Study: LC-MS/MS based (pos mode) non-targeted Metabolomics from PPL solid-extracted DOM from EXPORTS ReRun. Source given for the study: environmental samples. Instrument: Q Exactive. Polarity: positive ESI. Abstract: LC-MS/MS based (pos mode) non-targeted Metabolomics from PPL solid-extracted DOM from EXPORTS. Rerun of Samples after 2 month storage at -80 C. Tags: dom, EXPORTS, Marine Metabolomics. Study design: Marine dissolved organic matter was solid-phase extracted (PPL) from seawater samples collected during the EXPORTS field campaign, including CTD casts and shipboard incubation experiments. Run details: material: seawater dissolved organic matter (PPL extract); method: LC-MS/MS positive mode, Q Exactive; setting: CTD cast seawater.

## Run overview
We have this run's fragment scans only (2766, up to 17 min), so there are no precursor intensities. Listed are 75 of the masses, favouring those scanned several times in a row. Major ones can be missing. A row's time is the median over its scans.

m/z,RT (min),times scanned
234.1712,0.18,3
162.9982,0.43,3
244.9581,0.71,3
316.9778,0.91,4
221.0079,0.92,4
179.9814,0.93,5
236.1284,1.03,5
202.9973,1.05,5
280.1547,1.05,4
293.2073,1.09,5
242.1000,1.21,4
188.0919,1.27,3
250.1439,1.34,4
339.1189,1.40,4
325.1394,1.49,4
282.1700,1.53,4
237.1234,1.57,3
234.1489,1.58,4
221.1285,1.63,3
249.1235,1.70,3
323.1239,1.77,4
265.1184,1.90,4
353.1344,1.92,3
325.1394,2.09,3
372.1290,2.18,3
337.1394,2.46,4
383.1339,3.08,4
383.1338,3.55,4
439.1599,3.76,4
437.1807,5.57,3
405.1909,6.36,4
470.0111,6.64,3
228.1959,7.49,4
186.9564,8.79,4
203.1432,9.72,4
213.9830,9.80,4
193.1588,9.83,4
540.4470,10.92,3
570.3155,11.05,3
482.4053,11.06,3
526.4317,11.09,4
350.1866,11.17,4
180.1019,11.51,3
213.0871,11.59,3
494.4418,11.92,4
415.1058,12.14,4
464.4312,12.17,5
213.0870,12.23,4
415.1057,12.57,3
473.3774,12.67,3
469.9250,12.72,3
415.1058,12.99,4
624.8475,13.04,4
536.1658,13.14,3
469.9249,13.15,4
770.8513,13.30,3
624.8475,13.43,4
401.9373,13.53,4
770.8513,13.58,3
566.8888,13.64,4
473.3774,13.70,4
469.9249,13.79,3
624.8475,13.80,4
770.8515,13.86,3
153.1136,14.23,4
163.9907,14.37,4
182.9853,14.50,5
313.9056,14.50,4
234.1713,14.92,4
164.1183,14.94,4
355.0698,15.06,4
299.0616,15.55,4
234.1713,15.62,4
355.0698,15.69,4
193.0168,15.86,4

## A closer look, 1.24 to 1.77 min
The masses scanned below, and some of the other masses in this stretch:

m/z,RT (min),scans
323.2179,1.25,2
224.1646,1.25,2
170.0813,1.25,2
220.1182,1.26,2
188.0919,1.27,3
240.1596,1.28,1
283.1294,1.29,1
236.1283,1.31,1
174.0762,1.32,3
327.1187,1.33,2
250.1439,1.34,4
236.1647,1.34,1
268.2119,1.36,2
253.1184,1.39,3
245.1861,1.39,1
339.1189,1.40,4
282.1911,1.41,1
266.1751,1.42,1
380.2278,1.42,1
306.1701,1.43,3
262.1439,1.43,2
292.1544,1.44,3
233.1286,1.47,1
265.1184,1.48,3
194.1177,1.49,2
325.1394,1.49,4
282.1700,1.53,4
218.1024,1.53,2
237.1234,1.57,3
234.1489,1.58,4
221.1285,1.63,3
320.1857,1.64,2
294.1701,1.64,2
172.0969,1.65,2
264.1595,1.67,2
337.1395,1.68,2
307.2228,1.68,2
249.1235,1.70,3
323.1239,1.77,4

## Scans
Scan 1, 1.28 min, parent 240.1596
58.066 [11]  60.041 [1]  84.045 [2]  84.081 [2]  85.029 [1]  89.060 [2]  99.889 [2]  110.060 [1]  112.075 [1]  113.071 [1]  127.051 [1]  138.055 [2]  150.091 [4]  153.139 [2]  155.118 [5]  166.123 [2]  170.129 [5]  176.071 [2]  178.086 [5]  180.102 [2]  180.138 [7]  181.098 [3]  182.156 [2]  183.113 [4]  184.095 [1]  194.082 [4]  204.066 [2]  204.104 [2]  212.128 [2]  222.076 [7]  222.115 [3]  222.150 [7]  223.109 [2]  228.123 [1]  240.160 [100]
C13H22NO3+; most likely C13H21NO3 as [M+H]+. No structure assigned.

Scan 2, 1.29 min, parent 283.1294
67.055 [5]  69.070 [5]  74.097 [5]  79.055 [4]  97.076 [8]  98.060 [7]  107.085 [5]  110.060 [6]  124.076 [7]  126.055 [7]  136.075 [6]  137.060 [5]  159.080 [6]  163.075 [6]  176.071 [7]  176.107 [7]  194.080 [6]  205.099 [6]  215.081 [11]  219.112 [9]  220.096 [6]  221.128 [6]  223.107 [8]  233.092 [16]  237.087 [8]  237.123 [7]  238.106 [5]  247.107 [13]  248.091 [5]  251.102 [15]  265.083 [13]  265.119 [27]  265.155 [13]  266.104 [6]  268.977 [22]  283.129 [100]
Tentative composition C13H19N2O5+.
Assigned peaks: m/z 283.129 C13H19N2O5+ (precursor) | m/z 265.119 C13H17N2O4+ (loss of H2O) | m/z 237.123 C12H17N2O3+ (loss of CH2O2) | m/z 237.087 C11H13N2O4+ (loss of C2H6O) | m/z 233.092 C12H13N2O3+ | m/z 221.128 C12H17N2O2+ (loss of CH2O3) | m/z 215.081 C12H11N2O2+ | m/z 176.107 C11H14NO+ (loss of C2H5NO4) | m/z 176.071 C10H10NO2+ (loss of C3H9NO3) | m/z 163.075 C10H11O2+ (loss of C3H8N2O3) | m/z 159.080 C11H11O+ (loss of C2H8N2O4) | m/z 137.060 C8H9O2+ (loss of C5H10N2O3) | m/z 136.075 C8H10NO+ (loss of C5H9NO4) | m/z 126.055 C6H8NO2+ (loss of C7H11NO3) | m/z 124.076 C7H10NO+ (loss of C6H9NO4) | m/z 110.060 C6H8NO+ (loss of C7H11NO4) | m/z 107.085 C8H11+ (loss of C5H8N2O5) | m/z 98.060 C5H8NO+ (loss of C8H11NO4) | m/z 97.076 C5H9N2+ (loss of C8H10O5) | m/z 79.055 C6H7+ | m/z 74.097 C4H12N+ | m/z 69.070 C5H9+ | m/z 67.055 C5H7+

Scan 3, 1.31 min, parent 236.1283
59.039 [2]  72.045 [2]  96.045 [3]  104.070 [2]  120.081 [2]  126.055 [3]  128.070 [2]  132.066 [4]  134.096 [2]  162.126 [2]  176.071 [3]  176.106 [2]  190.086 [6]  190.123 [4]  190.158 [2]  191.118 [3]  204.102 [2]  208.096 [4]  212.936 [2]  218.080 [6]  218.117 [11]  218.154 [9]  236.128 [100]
The ion is C13H18NO3+.

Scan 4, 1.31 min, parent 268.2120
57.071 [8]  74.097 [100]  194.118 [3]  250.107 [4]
Tentative composition C12H30NO5+.
Assigned peaks: m/z 57.071 C4H9+

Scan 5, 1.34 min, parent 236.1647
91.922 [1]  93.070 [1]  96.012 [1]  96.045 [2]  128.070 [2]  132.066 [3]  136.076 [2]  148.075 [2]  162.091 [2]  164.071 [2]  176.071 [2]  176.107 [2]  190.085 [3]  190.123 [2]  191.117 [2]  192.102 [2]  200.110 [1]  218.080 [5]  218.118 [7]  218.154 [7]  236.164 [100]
Tentative composition C14H22NO2+.

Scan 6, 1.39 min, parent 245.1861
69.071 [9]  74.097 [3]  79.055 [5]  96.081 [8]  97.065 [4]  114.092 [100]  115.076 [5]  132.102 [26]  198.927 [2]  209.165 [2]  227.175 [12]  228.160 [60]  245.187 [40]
Tentatively N-(6-aminohexanoyl)-6-aminohexanoic acid, NCCCCCC(=O)NCCCCCC(=O)O (C12H24N2O3, [M+H]+). Likely class: Fatty Acyls.
Ranked candidates for C12H24N2O3 [M+H]+: N-(6-aminohexanoyl)-6-aminohexanoic acid, NCCCCCC(=O)NCCCCCC(=O)O 0.58 | not listed 0.42
Assigned peaks: m/z 245.187 C12H25N2O3+ (precursor) | m/z 228.160 C12H22NO3+ (loss of NH3) | m/z 227.175 C12H23N2O2+ (loss of H2O) | m/z 132.102 C6H14NO2+ (loss of C6H11NO) | m/z 115.076 C6H11O2+ (loss of C6H14N2O) | m/z 114.092 C6H12NO+ (loss of C6H13NO2) | m/z 96.081 C6H10N+ (loss of C6H15NO3) | m/z 79.055 C6H7+ | m/z 69.071 C5H9+ (loss of C7H16N2O3)

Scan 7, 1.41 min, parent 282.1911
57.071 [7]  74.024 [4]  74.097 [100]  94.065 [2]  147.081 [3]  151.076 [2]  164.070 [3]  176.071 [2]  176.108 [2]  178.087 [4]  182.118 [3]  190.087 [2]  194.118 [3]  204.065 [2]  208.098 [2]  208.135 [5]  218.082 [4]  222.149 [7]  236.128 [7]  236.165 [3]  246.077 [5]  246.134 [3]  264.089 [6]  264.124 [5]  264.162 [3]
Tentative composition C12H28NO6+. The call may need more than this one scan.
Assigned peaks: m/z 57.071 C4H9+

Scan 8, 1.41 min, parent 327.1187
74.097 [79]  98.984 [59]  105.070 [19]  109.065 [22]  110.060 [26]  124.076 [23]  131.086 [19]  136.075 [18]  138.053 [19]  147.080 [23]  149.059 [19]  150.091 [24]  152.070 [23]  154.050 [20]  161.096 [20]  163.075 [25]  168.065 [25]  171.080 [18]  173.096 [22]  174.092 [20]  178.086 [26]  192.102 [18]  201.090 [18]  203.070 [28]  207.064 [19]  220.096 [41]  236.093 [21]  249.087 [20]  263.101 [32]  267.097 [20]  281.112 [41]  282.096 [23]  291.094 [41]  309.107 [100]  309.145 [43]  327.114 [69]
Tentative composition C14H19N2O7+. A better scan would help confirm this.
Ranked candidates for C14H18N2O7 [M+H]+: Humilixanthin, O=C(O)C1=CC(=CC=NC(CCCO)C(=O)O)CC(C(=O)O)N1 0.21 | not listed 0.79
Assigned peaks: m/z 249.087 C12H13N2O4+ (loss of C2H6O3) | m/z 236.093 C12H14NO4+ (loss of C2H5NO3) | m/z 192.102 C11H14NO2+ (loss of C3H5NO5) | m/z 178.086 C10H12NO2+ (loss of C4H7NO5) | m/z 174.092 C11H12NO+ (loss of C3H7NO6) | m/z 173.096 C12H13O+ (loss of C2H6N2O6) | m/z 168.065 C8H10NO3+ (loss of C6H9NO4) | m/z 163.075 C10H11O2+ (loss of C4H8N2O5) | m/z 161.096 C11H13O+ (loss of C3H6N2O6) | m/z 154.050 C7H8NO3+ (loss of C7H11NO4) | m/z 150.091 C9H12NO+ (loss of C5H7NO6) | m/z 149.059 C9H9O2+ (loss of C5H10N2O5) | m/z 136.075 C8H10NO+ (loss of C6H9NO6) | m/z 131.086 C10H11+ (loss of C4H8N2O7) | m/z 124.076 C7H10NO+ | m/z 110.060 C6H8NO+ | m/z 109.065 C7H9O+ | m/z 105.070 C8H9+ | m/z 74.097 C4H12N+

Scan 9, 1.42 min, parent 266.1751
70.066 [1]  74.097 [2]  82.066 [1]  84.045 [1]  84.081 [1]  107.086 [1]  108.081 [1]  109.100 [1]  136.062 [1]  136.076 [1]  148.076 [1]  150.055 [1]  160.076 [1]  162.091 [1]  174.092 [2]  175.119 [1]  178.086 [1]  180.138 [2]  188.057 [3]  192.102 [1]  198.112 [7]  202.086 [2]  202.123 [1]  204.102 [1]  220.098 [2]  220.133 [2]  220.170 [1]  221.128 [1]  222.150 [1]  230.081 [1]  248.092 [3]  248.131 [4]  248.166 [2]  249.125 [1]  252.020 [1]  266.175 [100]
C15H24NO3+; most likely C15H23NO3 as [M+H]+. No structure assigned.
Assigned peaks: m/z 266.175 C15H24NO3+ (precursor) | m/z 248.166 C15H22NO2+ (loss of H2O) | m/z 222.150 C13H20NO2+ (loss of C2H4O) | m/z 220.170 C14H22NO+ (loss of CH2O2) | m/z 220.133 C13H18NO2+ (loss of C2H6O) | m/z 204.102 C12H14NO2+ | m/z 202.123 C13H16NO+ | m/z 198.112 C10H16NO3+ (loss of C5H8) | m/z 192.102 C11H14NO2+ (loss of C4H10O) | m/z 180.138 C11H18NO+ (loss of C4H6O2) | m/z 178.086 C10H12NO2+ (loss of C5H12O) | m/z 162.091 C10H12NO+ (loss of C5H12O2) | m/z 150.055 C8H8NO2+ (loss of C7H16O) | m/z 148.076 C9H10NO+ (loss of C6H14O2) | m/z 136.076 C8H10NO+ (loss of C7H14O2) | m/z 108.081 C7H10N+ (loss of C8H14O3) | m/z 107.086 C8H11+ (loss of C7H13NO3) | m/z 84.081 C5H10N+ (loss of C10H14O3) | m/z 84.045 C4H6NO+ (loss of C11H18O2) | m/z 82.066 C5H8N+ (loss of C10H16O3) | m/z 74.097 C4H12N+ (loss of C11H12O3) | m/z 70.066 C4H8N+ (loss of C11H16O3)

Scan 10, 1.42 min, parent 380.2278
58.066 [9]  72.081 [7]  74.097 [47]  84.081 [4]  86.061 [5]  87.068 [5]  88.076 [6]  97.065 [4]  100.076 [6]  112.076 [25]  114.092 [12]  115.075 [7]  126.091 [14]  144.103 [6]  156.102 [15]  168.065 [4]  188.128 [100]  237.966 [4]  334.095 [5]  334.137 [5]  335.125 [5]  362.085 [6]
Formula candidates: C17H34NO8+, score 0.80. Assuming C17H34NO8+: peaks explained: 188.128 C9H18NO3+, 156.102 C8H14NO2+, 115.075 C6H11O2+, 97.065 C6H9O+.

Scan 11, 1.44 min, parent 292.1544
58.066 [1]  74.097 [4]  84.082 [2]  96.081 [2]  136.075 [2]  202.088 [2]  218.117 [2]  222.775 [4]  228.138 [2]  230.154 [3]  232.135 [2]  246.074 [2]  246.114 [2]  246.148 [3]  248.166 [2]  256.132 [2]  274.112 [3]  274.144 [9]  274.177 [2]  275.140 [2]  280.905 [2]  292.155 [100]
The ion is C16H22NO4+.

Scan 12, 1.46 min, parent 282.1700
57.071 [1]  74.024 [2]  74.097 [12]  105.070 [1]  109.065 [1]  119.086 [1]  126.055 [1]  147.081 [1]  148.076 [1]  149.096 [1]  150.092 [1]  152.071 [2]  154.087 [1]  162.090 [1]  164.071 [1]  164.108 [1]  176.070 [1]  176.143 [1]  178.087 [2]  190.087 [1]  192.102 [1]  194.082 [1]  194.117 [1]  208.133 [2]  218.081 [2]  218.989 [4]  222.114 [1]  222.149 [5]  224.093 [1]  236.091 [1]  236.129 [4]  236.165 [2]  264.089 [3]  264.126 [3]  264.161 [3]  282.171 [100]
C15H24NO4+; most likely C15H23NO4 as [M+H]+. No structure assigned.
Assigned peaks: m/z 282.171 C15H24NO4+ (precursor) | m/z 264.161 C15H22NO3+ (loss of H2O) | m/z 236.165 C14H22NO2+ (loss of CH2O2) | m/z 236.129 C13H18NO3+ (loss of C2H6O) | m/z 224.093 C11H14NO4+ (loss of C4H10) | m/z 222.149 C13H20NO2+ (loss of C2H4O2) | m/z 222.114 C12H16NO3+ (loss of C3H8O) | m/z 208.133 C12H18NO2+ (loss of C3H6O2) | m/z 194.082 C10H12NO3+ (loss of C5H12O) | m/z 192.102 C11H14NO2+ (loss of C4H10O2) | m/z 178.087 C10H12NO2+ (loss of C5H12O2) | m/z 176.143 C12H18N+ (loss of C3H6O4) | m/z 164.108 C10H14NO+ (loss of C5H10O3) | m/z 164.071 C9H10NO2+ (loss of C6H14O2) | m/z 154.087 C8H12NO2+ (loss of C7H12O2) | m/z 152.071 C8H10NO2+ (loss of C7H14O2) | m/z 150.092 C9H12NO+ (loss of C6H12O3) | m/z 149.096 C10H13O+ (loss of C5H11NO3) | m/z 148.076 C9H10NO+ (loss of C6H14O3) | m/z 147.081 C10H11O+ (loss of C5H13NO3) | m/z 126.055 C6H8NO2+ (loss of C9H16O2) | m/z 119.086 C9H11+ (loss of C6H13NO4) | m/z 109.065 C7H9O+ (loss of C8H15NO3) | m/z 105.070 C8H9+ (loss of C7H15NO4) | m/z 74.097 C4H12N+ | m/z 74.024 C2H4NO2+ | m/z 57.071 C4H9+

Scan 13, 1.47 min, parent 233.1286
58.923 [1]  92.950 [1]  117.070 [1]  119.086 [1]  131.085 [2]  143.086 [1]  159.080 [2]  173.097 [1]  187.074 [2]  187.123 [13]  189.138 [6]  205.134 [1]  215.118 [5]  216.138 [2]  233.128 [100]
C13H17N2O2+; most likely C13H16N2O2 as [M+H]+. No structure assigned.
Ranked candidates for C13H16N2O2 [M+H]+: Pirmagrel, O=C(O)CCCCCc1cccc2cncn12 0.14 | not listed 0.86
Assigned peaks: m/z 233.128 C13H17N2O2+ (precursor) | m/z 215.118 C13H15N2O+ (loss of H2O) | m/z 205.134 C12H17N2O+ (loss of CO) | m/z 189.138 C12H17N2+ (loss of CO2) | m/z 187.123 C12H15N2+ (loss of CH2O2) | m/z 173.097 C12H13O+ (loss of CH4N2O) | m/z 159.080 C11H11O+ (loss of C2H6N2O) | m/z 143.086 C11H11+ (loss of C2H6N2O2) | m/z 131.085 C10H11+ (loss of C3H6N2O2) | m/z 119.086 C9H11+ (loss of C4H6N2O2) | m/z 117.070 C9H9+ (loss of C4H8N2O2)

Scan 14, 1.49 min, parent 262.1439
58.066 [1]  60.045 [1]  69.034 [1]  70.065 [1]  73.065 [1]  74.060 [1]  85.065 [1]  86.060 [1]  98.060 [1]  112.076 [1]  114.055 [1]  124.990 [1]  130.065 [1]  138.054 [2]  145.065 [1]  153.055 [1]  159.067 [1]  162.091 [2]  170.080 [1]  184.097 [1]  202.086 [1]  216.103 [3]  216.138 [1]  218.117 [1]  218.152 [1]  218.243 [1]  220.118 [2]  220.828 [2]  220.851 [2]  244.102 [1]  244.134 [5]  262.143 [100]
C15H20NO3+; most likely C15H19NO3 as [M+H]+. No structure assigned.
Assigned peaks: m/z 262.143 C15H20NO3+ (precursor) | m/z 244.134 C15H18NO2+ (loss of H2O) | m/z 216.103 C13H14NO2+ (loss of C2H6O) | m/z 202.086 C12H12NO2+ (loss of C3H8O) | m/z 184.097 C9H14NO3+ (loss of C6H6) | m/z 153.055 C8H9O3+ (loss of C7H11N) | m/z 145.065 C10H9O+ (loss of C5H11NO2) | m/z 138.054 C7H8NO2+ (loss of C8H12O) | m/z 130.065 C9H8N+ (loss of C6H12O3) | m/z 114.055 C5H8NO2+ (loss of C10H12O) | m/z 112.076 C6H10NO+ (loss of C9H10O2) | m/z 98.060 C5H8NO+ (loss of C10H12O2) | m/z 86.060 C4H8NO+ (loss of C11H12O2) | m/z 85.065 C5H9O+ (loss of C10H11NO2) | m/z 74.060 C3H8NO+ (loss of C12H12O2) | m/z 73.065 C4H9O+ (loss of C11H11NO2) | m/z 70.065 C4H8N+ (loss of C11H12O3) | m/z 69.034 C4H5O+ (loss of C11H15NO2) | m/z 60.045 C2H6NO+ | m/z 58.066 C3H8N+

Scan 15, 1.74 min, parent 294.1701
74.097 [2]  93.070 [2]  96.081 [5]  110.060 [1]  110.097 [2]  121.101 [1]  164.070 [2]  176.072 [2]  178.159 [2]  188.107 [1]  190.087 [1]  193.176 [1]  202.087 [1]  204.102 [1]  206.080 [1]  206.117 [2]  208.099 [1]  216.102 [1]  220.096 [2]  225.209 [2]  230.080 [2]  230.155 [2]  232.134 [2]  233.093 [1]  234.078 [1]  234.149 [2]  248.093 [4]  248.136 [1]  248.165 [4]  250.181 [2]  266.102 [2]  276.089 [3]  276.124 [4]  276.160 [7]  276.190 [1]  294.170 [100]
The ion is C16H24NO4+.
Assigned peaks: m/z 294.170 C16H24NO4+ (precursor) | m/z 276.160 C16H22NO3+ (loss of H2O) | m/z 250.181 C15H24NO2+ (loss of CO2) | m/z 248.165 C15H22NO2+ (loss of CH2O2) | m/z 234.149 C14H20NO2+ (loss of C2H4O2) | m/z 232.134 C14H18NO2+ (loss of C2H6O2) | m/z 230.155 C15H20NO+ (loss of CH2O2 + H2O) | m/z 216.102 C13H14NO2+ | m/z 206.117 C12H16NO2+ (loss of C4H8O2) | m/z 204.102 C12H14NO2+ (loss of C4H10O2) | m/z 190.087 C11H12NO2+ (loss of C5H12O2) | m/z 188.107 C12H14NO+ (loss of C4H10O3) | m/z 178.159 C12H20N+ (loss of C4H4O4) | m/z 176.072 C10H10NO2+ (loss of C6H14O2) | m/z 164.070 C9H10NO2+ (loss of C7H14O2) | m/z 121.101 C9H13+ (loss of C7H11NO4) | m/z 110.097 C7H12N+ (loss of C9H12O4) | m/z 110.060 C6H8NO+ (loss of C10H16O3) | m/z 96.081 C6H10N+ (loss of C10H14O4) | m/z 93.070 C7H9+ | m/z 74.097 C4H12N+

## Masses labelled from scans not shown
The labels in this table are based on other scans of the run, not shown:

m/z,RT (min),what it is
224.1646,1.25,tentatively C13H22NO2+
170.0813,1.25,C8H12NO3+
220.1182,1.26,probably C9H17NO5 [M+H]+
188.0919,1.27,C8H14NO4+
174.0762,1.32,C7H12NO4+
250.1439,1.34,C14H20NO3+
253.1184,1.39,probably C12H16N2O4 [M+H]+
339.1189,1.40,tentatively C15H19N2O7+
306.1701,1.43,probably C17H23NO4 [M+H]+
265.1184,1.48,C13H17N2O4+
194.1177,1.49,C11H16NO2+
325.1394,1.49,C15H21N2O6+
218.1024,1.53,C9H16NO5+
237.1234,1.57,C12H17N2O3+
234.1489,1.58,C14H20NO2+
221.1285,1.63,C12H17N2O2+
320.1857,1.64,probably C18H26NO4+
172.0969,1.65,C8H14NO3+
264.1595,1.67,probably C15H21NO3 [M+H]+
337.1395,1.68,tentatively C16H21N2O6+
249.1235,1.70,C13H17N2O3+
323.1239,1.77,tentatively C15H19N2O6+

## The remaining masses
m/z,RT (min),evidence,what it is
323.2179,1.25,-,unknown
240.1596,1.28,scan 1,probably C13H21NO3 [M+H]+
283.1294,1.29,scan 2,tentatively C13H19N2O5+
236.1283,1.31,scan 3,probably C13H18NO3+
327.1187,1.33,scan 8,tentatively C14H19N2O7+
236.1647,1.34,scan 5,tentatively C14H22NO2+
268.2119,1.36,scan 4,tentatively C12H30NO5+
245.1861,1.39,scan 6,"tentatively N-(6-aminohexanoyl)-6-aminohexanoic acid, C12H24N2O3 [M+H]+, usually a lab contaminant"
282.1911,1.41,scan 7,tentatively C12H28NO6+
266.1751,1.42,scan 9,probably C15H23NO3 [M+H]+
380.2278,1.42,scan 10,unknown
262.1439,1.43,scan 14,probably C15H19NO3 [M+H]+
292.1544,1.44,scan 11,probably C16H22NO4+
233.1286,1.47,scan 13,probably C13H16N2O2 [M+H]+
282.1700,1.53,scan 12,probably C15H23NO4 [M+H]+
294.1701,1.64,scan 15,C16H24NO4+
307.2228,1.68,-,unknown